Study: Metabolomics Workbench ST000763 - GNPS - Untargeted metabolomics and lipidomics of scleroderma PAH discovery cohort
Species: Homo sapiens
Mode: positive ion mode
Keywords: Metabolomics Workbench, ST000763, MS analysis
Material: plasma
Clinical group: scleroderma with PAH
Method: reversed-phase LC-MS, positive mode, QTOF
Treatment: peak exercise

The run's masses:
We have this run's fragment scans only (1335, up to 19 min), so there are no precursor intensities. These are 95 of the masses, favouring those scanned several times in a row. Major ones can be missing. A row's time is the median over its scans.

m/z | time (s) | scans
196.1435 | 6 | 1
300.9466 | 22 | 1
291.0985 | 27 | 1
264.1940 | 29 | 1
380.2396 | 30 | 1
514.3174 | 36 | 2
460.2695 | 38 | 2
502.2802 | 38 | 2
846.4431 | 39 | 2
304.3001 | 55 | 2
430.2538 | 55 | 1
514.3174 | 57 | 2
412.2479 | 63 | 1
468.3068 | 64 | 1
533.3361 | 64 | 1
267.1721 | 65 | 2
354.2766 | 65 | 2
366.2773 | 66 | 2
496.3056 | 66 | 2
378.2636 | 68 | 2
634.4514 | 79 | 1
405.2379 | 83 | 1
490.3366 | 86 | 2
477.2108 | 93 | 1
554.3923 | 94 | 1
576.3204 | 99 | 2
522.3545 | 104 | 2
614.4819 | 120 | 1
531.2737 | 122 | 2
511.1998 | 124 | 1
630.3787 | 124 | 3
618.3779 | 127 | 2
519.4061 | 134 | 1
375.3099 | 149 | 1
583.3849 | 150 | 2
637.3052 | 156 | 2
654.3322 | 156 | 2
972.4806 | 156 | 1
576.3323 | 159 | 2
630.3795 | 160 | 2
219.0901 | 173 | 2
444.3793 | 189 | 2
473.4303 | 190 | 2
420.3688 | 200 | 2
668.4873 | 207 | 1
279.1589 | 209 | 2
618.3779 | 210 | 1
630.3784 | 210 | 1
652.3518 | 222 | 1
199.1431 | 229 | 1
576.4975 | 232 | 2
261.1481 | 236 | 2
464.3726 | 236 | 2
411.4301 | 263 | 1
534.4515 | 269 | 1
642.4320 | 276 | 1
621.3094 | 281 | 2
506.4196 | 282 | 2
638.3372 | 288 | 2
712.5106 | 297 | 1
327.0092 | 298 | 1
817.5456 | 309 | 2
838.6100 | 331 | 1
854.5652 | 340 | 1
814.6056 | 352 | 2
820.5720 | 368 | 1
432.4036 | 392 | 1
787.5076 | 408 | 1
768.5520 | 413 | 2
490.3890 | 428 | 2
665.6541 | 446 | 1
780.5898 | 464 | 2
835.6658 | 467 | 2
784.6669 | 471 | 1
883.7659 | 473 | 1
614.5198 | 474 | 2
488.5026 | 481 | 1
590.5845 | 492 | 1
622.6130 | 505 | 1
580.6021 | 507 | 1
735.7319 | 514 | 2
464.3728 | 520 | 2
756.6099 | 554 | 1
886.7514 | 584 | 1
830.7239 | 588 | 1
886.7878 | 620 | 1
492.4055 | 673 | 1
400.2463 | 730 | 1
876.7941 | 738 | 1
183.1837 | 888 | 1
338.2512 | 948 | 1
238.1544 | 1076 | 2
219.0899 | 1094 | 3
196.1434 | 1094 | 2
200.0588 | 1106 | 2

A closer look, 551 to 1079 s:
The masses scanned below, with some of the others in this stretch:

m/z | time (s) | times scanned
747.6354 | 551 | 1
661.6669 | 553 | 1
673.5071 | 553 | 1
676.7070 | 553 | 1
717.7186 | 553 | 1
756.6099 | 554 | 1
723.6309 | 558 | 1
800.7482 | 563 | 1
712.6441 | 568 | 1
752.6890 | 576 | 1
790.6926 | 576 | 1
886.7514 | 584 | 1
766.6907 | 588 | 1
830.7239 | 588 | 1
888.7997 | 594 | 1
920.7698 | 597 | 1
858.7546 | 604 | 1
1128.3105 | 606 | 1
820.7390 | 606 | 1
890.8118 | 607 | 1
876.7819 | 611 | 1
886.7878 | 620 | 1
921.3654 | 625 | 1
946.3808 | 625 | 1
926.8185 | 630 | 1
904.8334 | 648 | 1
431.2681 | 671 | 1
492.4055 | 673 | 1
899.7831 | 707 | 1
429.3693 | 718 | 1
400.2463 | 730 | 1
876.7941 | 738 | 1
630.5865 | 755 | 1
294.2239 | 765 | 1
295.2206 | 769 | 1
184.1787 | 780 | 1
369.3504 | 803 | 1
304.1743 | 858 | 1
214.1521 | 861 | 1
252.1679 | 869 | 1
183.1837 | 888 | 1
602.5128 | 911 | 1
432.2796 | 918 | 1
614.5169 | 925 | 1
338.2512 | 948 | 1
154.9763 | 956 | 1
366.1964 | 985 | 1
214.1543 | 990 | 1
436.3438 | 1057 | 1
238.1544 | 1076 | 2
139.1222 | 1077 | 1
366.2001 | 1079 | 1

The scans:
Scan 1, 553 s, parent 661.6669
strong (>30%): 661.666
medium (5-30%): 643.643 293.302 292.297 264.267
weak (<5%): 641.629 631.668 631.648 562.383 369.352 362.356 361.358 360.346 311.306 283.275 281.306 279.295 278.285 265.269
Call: Ion formula probably C44H86NO2+. What was isolated is the M+1 isotope of that ion.

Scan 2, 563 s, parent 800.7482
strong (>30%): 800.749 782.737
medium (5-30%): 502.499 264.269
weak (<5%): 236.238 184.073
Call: Likely formula C52H97NO4 ([M+H]+, ion C52H98NO4+).
Ranked candidates for C52H97NO4 [M+H]+:
  CCCCCC=CCC=CCCCCCCCC(=O)OCC(NC(=O)CCCCCCCCCCCCCCC)C(O)C=CCCCCCCCCCCCCC (in silico): 0.18
  something else: 0.82

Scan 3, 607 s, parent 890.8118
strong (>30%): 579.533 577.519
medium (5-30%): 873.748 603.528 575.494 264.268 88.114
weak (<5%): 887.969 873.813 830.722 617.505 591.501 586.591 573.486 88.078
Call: Likely formula C56H104O6 ([M+NH4]+, ion C56H108NO6+).

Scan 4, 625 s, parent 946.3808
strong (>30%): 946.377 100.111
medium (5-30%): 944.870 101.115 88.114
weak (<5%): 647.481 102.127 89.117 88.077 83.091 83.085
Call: By mass alone: 102.127 C6H16N+, 100.111 C6H14N+, 83.085 C6H11+.

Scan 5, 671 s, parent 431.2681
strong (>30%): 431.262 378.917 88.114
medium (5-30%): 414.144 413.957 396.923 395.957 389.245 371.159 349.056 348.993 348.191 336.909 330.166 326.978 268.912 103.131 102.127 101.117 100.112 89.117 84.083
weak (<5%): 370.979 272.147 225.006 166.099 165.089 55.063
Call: By mass alone: 102.127 C6H16N+, 100.112 C6H14N+.

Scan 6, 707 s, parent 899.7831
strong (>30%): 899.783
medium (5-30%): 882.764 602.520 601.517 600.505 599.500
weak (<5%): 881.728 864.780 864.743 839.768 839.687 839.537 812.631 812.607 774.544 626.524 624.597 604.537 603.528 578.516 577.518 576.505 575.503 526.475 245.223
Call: Ion formula probably C57H104NO6+. What was isolated is the M+1 isotope of that ion.

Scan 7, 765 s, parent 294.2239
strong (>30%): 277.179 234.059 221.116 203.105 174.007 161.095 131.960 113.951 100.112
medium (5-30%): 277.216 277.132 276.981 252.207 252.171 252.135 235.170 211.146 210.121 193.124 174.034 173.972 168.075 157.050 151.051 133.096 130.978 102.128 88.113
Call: By mass alone: 102.128 C6H16N+, 100.112 C6H14N+.

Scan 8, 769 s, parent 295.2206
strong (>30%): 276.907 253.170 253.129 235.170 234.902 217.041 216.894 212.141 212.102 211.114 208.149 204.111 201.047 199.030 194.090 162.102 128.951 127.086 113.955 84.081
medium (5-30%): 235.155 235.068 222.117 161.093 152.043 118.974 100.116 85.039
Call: By mass alone: 85.039 C3H5N2O+, 84.081 C5H10N+. Often a marker: 84.081 (lysine or pipecolate immonium); isomers are possible.

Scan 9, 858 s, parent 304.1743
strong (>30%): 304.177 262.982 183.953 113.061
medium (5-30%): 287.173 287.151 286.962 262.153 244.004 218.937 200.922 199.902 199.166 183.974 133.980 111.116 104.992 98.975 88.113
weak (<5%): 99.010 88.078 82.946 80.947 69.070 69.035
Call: By mass alone: 111.116 C8H15+, 88.113 C5H14N+.

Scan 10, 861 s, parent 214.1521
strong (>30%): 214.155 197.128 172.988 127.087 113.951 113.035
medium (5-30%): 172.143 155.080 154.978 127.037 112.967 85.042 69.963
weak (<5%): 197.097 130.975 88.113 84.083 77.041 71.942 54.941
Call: Unassigned.

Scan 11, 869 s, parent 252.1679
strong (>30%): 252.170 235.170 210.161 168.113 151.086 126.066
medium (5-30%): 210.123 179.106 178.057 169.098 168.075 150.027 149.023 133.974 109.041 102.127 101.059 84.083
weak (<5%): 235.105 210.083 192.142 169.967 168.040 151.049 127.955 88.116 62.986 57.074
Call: By mass alone: 102.127 C6H16N+.

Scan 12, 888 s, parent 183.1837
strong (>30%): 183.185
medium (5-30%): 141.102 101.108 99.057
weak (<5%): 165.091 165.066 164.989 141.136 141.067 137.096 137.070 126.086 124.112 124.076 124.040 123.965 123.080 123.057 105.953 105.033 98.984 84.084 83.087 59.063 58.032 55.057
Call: By mass alone: 124.112 C8H14N+.

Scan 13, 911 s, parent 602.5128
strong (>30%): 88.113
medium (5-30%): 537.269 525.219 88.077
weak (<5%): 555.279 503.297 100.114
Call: Candidate ion formulas, none certain: C38H68NO4+ 0.20. By mass alone: 88.113 C5H14N+.

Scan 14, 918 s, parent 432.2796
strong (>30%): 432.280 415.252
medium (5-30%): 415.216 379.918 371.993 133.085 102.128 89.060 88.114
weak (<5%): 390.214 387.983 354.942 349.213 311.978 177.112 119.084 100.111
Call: Ion formula probably C18H42NO10+. This spectrum alone may not be enough to confirm it.

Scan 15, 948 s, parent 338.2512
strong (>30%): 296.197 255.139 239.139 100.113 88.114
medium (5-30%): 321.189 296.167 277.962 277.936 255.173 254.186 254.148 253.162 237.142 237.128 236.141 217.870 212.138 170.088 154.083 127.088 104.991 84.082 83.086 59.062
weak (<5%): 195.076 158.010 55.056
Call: By mass alone: 100.113 C6H14N+, 83.086 C6H11+.

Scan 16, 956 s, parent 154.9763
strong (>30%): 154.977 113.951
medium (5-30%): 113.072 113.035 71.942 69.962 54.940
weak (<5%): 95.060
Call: Likely inorganic or metal-containing ion.

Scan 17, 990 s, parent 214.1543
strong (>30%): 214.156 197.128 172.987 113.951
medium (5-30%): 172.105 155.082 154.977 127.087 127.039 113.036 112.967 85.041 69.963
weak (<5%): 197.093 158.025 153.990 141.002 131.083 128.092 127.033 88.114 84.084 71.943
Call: Ion formula probably C10H20N3O2+. A better scan would help confirm this.

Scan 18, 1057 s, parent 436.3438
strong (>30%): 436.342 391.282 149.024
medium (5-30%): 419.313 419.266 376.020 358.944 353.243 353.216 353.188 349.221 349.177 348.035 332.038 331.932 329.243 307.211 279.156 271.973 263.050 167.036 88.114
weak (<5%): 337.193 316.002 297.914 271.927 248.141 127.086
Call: Composition C26H46NO4+; not identified further. A better scan would help confirm this.

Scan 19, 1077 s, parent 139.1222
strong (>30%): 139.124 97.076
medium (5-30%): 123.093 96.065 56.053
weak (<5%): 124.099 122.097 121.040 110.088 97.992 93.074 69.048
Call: Candidate ion formulas, none certain: C8H15N2+ 0.63. The first would be C8H14N2 as [M+H]+. Neutral losses: C3H6 to 97.076. By mass alone: 122.097 C8H12N+, 97.076 C5H9N2+.

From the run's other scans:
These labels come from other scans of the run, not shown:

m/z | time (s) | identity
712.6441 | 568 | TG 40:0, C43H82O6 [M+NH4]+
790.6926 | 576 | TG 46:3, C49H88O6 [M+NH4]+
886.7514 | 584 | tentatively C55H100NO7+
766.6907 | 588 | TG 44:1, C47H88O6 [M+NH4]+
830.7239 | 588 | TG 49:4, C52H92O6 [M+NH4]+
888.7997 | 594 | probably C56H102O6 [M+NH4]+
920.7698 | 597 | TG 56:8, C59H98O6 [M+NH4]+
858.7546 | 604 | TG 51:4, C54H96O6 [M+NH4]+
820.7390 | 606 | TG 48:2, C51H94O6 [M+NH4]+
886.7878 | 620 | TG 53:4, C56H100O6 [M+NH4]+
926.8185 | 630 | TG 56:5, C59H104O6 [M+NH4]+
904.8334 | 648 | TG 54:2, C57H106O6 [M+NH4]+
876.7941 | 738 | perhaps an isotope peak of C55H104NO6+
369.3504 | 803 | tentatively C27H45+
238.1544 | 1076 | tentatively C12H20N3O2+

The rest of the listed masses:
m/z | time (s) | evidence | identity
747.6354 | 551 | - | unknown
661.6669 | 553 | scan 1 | perhaps an isotope peak of C44H86NO2+
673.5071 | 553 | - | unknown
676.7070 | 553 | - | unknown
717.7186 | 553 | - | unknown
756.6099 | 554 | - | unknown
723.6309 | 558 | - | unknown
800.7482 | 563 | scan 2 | probably C52H97NO4 [M+H]+
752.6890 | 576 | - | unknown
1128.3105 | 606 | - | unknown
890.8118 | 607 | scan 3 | probably C56H104O6 [M+NH4]+
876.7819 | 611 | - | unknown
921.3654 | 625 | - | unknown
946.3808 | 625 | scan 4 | unknown
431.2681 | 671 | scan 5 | unknown
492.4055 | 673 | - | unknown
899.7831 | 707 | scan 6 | perhaps an isotope peak of C57H104NO6+
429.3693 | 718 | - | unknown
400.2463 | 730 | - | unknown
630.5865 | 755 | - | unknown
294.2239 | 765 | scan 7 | unknown
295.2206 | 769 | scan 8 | unknown
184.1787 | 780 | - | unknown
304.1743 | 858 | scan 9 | unknown
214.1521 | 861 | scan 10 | unknown
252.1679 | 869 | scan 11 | unknown
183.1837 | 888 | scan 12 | unknown
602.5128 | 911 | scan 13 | unknown
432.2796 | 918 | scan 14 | tentatively C18H42NO10+
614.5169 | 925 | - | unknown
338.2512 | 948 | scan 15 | unknown
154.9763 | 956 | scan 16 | probably an inorganic or metal-containing ion
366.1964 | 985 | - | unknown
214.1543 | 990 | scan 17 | tentatively C10H20N3O2+
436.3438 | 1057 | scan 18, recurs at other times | probably C26H46NO4+ (perhaps background, or a peak's tail)
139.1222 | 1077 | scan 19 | unknown
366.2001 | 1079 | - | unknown